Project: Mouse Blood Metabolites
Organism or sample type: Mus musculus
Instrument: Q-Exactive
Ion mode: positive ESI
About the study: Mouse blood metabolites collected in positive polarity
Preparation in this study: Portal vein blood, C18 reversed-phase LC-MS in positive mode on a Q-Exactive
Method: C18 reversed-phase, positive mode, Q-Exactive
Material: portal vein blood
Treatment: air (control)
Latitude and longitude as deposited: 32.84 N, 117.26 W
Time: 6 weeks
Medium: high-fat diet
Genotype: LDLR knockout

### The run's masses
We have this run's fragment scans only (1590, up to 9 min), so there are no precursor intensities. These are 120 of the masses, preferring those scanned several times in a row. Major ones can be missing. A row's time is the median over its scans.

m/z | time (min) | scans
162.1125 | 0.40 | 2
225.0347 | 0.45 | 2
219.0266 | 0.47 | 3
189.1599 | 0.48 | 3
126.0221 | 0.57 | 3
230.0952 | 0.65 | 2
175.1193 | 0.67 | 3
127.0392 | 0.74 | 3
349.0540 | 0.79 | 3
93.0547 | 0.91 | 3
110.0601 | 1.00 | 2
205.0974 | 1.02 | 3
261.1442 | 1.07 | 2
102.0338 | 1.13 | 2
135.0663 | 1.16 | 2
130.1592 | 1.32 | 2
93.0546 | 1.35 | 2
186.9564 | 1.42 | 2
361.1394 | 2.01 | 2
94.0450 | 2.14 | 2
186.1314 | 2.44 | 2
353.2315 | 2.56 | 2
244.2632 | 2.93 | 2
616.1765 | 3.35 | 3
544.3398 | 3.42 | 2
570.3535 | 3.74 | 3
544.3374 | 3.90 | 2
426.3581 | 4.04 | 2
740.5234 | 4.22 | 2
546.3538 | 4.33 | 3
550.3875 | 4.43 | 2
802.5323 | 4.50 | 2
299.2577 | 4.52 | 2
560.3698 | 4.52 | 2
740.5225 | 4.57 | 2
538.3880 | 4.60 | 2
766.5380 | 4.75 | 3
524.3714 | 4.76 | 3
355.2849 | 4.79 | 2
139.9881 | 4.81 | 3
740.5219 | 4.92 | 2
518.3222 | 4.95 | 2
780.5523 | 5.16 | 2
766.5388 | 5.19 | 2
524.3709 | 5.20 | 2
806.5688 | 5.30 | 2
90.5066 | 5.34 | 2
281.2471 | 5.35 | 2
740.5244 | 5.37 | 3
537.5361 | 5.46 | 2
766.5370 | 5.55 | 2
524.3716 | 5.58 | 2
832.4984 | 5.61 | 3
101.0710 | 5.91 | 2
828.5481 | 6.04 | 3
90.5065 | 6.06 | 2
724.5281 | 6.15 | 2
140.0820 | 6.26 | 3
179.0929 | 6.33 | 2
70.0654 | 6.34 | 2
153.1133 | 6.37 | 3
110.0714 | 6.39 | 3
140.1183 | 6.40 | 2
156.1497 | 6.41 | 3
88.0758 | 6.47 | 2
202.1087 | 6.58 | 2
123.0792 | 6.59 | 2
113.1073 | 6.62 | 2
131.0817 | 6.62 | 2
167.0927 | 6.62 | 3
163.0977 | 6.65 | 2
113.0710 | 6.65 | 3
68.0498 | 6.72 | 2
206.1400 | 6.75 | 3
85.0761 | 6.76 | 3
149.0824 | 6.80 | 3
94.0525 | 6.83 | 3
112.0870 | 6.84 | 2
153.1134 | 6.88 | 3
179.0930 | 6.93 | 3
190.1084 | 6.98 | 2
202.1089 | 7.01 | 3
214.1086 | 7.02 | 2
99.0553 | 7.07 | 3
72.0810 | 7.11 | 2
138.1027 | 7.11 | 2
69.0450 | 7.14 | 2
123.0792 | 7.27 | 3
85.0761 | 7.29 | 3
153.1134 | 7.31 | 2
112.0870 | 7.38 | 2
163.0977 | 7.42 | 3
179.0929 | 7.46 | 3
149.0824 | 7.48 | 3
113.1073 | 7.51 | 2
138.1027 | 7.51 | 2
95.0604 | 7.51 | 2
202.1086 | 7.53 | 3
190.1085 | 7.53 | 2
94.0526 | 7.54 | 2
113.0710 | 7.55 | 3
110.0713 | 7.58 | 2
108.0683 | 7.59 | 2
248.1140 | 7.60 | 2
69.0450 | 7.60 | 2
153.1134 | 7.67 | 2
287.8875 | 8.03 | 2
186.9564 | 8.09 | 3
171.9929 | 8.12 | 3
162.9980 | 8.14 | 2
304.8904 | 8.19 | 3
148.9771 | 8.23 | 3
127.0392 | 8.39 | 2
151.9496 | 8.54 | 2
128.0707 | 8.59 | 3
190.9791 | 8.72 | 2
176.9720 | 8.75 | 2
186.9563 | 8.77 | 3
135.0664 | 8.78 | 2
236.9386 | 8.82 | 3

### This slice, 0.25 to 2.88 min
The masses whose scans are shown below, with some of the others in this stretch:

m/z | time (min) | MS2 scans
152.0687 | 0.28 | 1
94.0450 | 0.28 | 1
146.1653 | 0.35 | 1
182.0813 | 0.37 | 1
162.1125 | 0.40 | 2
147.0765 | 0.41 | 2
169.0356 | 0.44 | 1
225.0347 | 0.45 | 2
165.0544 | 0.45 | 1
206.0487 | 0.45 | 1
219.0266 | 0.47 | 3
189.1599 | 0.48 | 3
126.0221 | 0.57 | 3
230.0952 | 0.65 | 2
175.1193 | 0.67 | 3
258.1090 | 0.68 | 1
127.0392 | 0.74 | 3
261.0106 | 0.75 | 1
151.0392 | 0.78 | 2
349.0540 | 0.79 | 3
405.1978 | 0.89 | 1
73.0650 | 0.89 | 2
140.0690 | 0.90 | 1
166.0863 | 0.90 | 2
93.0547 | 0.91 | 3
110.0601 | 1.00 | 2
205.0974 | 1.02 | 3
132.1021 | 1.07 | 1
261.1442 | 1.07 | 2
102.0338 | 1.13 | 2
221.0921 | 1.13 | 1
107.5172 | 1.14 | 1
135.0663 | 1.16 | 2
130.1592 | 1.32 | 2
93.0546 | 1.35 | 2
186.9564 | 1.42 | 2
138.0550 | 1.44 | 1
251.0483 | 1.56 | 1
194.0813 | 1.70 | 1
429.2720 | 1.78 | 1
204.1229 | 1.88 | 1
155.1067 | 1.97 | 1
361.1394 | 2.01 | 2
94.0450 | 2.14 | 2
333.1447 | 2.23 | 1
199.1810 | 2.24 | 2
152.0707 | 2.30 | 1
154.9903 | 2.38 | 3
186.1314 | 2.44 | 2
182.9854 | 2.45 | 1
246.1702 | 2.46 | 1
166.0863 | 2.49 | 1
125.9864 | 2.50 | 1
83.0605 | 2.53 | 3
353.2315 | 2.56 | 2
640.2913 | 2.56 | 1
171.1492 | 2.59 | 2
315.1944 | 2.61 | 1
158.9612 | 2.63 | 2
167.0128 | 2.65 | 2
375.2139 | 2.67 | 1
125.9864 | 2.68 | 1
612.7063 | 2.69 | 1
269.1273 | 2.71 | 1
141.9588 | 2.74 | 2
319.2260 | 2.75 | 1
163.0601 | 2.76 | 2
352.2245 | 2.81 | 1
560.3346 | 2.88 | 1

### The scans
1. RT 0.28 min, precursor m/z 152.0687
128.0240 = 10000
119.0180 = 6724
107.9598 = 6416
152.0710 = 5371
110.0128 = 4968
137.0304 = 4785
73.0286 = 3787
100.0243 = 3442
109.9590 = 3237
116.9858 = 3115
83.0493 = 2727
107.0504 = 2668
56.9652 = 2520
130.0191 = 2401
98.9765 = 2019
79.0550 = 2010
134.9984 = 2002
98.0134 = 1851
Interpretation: Small ions: 73.0286 C3H5O2+.

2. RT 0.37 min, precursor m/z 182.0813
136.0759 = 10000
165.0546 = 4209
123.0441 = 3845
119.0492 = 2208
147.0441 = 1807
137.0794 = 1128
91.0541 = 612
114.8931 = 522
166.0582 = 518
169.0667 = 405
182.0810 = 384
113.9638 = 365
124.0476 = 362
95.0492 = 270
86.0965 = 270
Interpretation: Neutral formula C9H11NO3 ([M+H]+); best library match Tyrosine, SMILES O=C(O)C(N)Cc1ccc(O)cc1.
Peak assignments:
91.0541 = C7H7+ loss of C2H5NO3
95.0492 = C6H7O+ loss of C3H5NO2
119.0492 = C8H7O+ loss of CH5NO2
123.0441 = C7H7O2+ loss of C2H5NO
136.0759 = C8H10NO+ loss of CH2O2
147.0441 = C9H7O2+ loss of H2O + NH3
165.0546 = C9H9O3+ loss of NH3
182.0810 = precursor

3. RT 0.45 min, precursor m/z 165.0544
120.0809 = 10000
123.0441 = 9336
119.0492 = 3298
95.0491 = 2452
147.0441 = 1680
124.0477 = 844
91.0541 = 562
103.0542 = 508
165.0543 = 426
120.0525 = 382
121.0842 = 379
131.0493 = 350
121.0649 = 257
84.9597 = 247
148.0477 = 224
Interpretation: Appears at about the same time as scan 2, and together they fit one molecule, C9H11NO3, as [M+H]+ there and [M+H-NH3]+ here. Without that clue: Mass differences fit H2O to 147.0441, C2H2O to 123.0441, CH2O2 to 119.0492. Small ions: 103.0542 C8H7+, 91.0541 C7H7+.

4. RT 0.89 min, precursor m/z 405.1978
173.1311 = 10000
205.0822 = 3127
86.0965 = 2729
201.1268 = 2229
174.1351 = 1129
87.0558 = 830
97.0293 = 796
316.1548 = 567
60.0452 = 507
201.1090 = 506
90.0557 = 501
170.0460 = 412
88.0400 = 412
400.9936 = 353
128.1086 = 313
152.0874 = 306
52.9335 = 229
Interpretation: Likely formula C16H28N4O8 ([M+H]+, ion C16H29N4O8+).

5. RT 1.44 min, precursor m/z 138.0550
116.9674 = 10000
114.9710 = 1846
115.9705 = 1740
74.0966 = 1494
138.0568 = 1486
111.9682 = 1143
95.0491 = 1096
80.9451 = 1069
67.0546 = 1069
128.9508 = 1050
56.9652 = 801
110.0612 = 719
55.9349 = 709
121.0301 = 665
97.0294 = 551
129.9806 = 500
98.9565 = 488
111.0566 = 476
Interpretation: Tentative composition C7H8NO2+. The call may need more than this one scan. Some main peaks are unassigned, so the spectrum may be mixed.

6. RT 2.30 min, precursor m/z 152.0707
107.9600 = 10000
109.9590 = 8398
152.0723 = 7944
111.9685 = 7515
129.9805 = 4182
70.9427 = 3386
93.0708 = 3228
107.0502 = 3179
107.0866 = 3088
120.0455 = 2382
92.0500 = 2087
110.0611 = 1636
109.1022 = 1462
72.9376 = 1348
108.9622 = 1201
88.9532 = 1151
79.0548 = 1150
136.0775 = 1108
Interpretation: Mass differences fit CH4O to 120.0455, C2H2O to 110.0611, CH3NO to 107.0502, C2H4O2 to 92.0500. Small ions: 110.0611 C6H8NO+, 107.0502 C7H7O+, 93.0708 C7H9+, 92.0500 C6H6N+, 79.0548 C6H7+.

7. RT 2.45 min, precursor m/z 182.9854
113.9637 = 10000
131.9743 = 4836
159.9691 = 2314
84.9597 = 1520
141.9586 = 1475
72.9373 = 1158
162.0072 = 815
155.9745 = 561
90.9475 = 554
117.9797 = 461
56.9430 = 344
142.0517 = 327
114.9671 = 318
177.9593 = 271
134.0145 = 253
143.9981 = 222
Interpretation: Reads as inorganic or metal-containing ion. (p = 0.80)

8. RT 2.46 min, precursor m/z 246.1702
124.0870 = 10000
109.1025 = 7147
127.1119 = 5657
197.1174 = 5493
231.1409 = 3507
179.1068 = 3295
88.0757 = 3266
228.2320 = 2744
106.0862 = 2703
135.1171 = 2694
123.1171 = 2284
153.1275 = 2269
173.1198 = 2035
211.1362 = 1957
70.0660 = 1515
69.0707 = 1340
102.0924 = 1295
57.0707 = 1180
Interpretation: Composition C12H24NO4+; not identified further. Another ion of the same compound would help confirm this. (p = 0.94).
Peak assignments:
57.0707 = C4H9+ loss of C8H15NO4
69.0707 = C5H9+ loss of C7H15NO4
123.1171 = C9H15+ loss of C3H9NO4
127.1119 = C8H15O+ loss of C4H9NO3
135.1171 = C10H15+
153.1275 = C10H17O+ loss of C2H7NO3
173.1198 = C12H15N+•
179.1068 = C11H15O2+
197.1174 = C11H17O3+

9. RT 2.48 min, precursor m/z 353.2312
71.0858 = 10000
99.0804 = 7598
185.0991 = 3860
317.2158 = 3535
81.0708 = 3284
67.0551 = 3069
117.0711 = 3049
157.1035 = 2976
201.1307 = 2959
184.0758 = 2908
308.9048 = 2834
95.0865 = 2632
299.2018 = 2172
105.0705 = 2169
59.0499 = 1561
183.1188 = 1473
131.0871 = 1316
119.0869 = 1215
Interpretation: Tentative composition C20H33O5+. This scan alone may not settle the call. (p = 0.84).
Peak assignments:
59.0499 = C3H7O+
67.0551 = C5H7+
71.0858 = C5H11+
81.0708 = C6H9+
95.0865 = C7H11+
99.0804 = C6H11O+
105.0705 = C8H9+
299.2018 = C20H27O2+ loss of 3 H2O

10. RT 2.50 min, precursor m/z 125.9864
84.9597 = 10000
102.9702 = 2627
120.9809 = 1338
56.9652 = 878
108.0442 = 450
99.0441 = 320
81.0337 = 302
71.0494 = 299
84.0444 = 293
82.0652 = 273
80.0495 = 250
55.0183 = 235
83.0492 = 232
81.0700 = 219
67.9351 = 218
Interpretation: Likely calcium adduct ion: CaC3H4NO2+. (p = 0.65)

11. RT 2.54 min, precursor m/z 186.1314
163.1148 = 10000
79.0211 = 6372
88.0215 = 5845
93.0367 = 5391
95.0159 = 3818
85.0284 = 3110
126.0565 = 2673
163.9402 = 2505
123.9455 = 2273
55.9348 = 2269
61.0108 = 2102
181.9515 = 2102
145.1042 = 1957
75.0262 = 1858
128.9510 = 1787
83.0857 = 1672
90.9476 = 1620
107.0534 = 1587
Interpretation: Tentative composition C10H20NS+. Some main peaks are unassigned, so the spectrum may be mixed.

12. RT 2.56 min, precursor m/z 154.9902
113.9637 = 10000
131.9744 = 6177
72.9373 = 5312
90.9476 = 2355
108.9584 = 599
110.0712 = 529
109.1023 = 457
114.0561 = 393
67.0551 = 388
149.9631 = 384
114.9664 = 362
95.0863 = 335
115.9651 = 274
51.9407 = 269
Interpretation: Reads as inorganic or metal-containing ion. (p = 0.80)

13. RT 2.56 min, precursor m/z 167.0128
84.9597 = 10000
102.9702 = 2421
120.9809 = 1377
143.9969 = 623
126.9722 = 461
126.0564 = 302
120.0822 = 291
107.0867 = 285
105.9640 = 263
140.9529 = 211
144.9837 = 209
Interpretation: Reads as inorganic or metal-containing ion. (p = 0.80)

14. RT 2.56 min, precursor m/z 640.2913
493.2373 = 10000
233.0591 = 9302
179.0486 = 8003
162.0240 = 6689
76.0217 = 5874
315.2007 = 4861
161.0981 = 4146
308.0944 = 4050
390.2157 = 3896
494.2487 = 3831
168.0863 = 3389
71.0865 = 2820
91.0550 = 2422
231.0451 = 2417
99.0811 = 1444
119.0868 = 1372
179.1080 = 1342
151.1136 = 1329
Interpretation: Small ions: 99.0811 C6H11O+, 91.0550 C7H7+, 71.0865 C5H11+. Commonly read as 91.0550 (benzyl or tropylium), though other structures fit.

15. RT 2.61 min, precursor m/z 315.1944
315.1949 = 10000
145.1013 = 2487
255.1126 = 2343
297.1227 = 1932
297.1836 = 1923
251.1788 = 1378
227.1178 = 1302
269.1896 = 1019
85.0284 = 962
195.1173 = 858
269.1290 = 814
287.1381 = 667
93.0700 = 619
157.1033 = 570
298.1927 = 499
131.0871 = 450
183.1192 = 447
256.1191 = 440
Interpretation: Composition C20H27O3+; not identified further.

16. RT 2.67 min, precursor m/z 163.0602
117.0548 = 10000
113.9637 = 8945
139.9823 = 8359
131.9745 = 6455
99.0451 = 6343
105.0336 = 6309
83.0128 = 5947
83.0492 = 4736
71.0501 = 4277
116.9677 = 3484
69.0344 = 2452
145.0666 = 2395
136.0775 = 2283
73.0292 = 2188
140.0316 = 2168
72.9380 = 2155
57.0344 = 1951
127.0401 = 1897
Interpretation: Composition C6H11O5+; not identified further.

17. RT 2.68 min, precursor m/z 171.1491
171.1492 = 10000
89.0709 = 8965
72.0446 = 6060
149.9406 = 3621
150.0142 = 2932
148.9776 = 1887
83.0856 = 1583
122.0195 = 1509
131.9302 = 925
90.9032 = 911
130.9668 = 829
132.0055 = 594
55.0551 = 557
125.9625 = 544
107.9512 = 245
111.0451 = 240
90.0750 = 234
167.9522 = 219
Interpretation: Tentatively 3-Cyclohexyl-1,1-dimethylurea, CN(C)C(=O)NC1CCCCC1 (C9H18N2O, [M+H]+). This scan alone may not settle the call. (p = 0.58).
Peak assignments:
55.0551 = C4H7+ loss of C5H12N2O
72.0446 = C3H6NO+ loss of C6H13N
83.0856 = C6H11+ loss of C3H8N2O
89.0709 = C3H9N2O+ loss of C6H10
171.1492 = precursor
Structure candidates for C9H18N2O [M+H]+, most likely first:
3-Cyclohexyl-1,1-dimethylurea, CN(C)C(=O)NC1CCCCC1: 0.58
something else: 0.42

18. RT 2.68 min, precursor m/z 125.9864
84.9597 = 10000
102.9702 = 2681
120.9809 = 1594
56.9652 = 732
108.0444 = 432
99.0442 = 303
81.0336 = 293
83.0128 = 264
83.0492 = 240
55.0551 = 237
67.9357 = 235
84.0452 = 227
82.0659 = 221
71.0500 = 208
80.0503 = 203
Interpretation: Likely calcium adduct ion: CaC3H4NO2+. (p = 0.65)

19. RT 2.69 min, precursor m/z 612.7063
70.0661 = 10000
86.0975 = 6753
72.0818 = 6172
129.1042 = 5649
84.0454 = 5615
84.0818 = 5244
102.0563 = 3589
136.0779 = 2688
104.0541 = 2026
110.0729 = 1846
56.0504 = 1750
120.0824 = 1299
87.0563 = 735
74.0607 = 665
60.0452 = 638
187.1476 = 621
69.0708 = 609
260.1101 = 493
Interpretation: Small ions: 87.0563 C3H7N2O+, 86.0975 C5H12N+, 84.0818 C5H10N+, 84.0454 C4H6NO+, 74.0607 C3H8NO+, 72.0818 C4H10N+, 70.0661 C4H8N+, 69.0708 C5H9+, 60.0452 C2H6NO+, 56.0504 C3H6N+. Commonly read as 86.0975 (leucine or isoleucine immonium), 84.0818 (lysine or pipecolate immonium), 84.0454 (glutamate or glutamine fragment), though other structures fit.

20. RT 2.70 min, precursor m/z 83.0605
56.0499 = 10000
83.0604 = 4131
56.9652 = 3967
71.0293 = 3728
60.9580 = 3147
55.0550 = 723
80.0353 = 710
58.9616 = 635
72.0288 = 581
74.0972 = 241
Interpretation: Tentatively Fomepizole, Cc1cn[nH]c1 (C4H6N2, [M+H]+).

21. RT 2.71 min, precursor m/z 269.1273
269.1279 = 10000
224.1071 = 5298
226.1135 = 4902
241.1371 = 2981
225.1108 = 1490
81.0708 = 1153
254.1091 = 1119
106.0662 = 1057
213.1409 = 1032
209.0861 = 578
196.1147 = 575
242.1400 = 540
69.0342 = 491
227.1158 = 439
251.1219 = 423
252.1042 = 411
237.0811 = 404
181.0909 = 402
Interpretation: Composition C16H17N2O2+; not identified further. This scan alone may not settle the call.

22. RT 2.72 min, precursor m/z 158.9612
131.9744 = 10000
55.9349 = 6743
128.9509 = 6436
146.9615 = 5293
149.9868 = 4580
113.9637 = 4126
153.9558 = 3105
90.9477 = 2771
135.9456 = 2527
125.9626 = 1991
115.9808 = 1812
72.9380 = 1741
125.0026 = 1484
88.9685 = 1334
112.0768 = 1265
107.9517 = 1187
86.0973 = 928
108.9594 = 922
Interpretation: Reads as inorganic or metal-containing ion. (p = 0.80)

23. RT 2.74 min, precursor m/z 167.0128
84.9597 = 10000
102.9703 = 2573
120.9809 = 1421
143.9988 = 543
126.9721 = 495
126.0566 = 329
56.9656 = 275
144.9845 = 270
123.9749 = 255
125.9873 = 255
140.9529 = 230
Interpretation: Likely calcium adduct ion: CaC5H7N2O2+. (p = 0.89)

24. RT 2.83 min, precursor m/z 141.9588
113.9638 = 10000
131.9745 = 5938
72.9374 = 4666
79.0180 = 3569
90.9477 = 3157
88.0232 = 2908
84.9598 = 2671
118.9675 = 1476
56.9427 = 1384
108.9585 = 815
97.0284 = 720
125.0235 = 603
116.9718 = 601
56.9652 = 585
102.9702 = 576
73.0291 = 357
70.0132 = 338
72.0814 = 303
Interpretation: Reads as inorganic or metal-containing ion. (p = 0.80)

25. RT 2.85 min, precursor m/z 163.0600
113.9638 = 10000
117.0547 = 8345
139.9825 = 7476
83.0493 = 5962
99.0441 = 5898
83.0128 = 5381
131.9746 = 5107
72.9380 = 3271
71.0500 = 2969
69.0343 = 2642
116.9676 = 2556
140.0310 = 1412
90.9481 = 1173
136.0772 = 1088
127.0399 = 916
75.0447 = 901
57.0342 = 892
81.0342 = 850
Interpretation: Composition C6H11O5+; not identified further. Some main peaks are unassigned, so the spectrum may be mixed.

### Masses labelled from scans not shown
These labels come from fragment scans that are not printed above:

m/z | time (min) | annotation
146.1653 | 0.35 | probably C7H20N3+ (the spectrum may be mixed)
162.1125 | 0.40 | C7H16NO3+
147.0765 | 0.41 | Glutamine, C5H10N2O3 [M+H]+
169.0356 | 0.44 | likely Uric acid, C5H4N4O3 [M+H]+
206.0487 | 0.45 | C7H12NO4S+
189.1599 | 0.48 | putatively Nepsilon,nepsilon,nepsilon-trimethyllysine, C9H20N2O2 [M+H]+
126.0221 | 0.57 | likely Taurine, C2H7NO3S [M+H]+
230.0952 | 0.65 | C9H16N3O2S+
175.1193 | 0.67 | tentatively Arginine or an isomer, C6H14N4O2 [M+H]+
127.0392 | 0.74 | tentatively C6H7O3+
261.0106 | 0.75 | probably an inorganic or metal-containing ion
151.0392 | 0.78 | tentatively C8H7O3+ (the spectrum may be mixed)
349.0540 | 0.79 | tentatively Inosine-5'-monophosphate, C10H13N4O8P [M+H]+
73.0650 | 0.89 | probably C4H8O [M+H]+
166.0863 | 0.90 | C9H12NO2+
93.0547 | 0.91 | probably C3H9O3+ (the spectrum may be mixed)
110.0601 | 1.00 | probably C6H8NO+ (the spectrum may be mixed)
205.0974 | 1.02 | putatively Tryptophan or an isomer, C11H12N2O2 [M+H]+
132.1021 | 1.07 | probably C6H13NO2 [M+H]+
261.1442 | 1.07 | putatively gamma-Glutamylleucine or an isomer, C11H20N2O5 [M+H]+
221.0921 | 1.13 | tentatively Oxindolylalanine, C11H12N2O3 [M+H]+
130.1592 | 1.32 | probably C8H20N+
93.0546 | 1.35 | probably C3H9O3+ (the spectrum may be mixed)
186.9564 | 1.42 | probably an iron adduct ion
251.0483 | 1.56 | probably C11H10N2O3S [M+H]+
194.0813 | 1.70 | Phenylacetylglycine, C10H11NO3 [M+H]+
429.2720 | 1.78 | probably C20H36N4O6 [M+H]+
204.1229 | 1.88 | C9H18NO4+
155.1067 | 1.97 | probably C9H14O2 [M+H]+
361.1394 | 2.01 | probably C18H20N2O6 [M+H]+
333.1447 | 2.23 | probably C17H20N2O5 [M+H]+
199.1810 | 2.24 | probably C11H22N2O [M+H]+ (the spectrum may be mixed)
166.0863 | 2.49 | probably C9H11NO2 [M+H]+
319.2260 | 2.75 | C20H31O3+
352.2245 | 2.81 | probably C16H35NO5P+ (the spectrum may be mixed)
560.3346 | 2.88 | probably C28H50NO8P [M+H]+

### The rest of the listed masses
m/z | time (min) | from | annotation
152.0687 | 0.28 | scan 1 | no label
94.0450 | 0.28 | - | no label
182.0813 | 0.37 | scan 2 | putatively Tyrosine, C9H11NO3 [M+H]+
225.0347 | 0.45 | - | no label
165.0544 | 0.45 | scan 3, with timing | probably [M+H-NH3]+ of the molecule that gives 182.0813 (putatively Tyrosine)
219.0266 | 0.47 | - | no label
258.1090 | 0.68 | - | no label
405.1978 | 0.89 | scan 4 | probably C16H28N4O8 [M+H]+
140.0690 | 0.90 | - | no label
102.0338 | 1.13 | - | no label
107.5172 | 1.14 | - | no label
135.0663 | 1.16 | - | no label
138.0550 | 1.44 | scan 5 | tentatively C7H8NO2+ (the spectrum may be mixed)
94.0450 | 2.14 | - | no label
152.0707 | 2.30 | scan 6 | no label
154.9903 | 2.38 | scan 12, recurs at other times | probably an inorganic or metal-containing ion (perhaps background, or a peak's tail)
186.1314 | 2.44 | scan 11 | tentatively C10H20NS+ (the spectrum may be mixed)
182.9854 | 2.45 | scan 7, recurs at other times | probably an inorganic or metal-containing ion (perhaps background, or a peak's tail)
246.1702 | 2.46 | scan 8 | probably C12H24NO4+
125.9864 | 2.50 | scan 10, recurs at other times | probably a calcium adduct ion (perhaps background, or a peak's tail)
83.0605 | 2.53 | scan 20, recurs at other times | tentatively Fomepizole, C4H6N2 [M+H]+ (perhaps background, or a peak's tail)
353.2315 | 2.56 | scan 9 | tentatively C20H33O5+
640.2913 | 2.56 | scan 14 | no label
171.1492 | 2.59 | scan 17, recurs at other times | tentatively 3-Cyclohexyl-1,1-dimethylurea, C9H18N2O [M+H]+ (perhaps background, or a peak's tail)
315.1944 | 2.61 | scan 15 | probably C20H27O3+
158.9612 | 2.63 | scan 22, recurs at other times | probably an inorganic or metal-containing ion (perhaps background, or a peak's tail)
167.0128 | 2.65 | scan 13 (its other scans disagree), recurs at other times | probably an inorganic or metal-containing ion (perhaps background, or a peak's tail)
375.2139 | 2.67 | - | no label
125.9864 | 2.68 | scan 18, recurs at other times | probably a calcium adduct ion (perhaps background, or a peak's tail)
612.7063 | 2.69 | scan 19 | no label
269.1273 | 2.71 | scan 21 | probably C16H17N2O2+
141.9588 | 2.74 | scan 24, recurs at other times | probably an inorganic or metal-containing ion (perhaps background, or a peak's tail)
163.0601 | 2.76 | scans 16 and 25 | probably C6H11O5+

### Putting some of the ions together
- At 0.37 min, 2 masses probably come from one molecule, putatively Tyrosine (C9H11NO3): 182.0813 [M+H]+ and 165.0544 [M+H-NH3]+.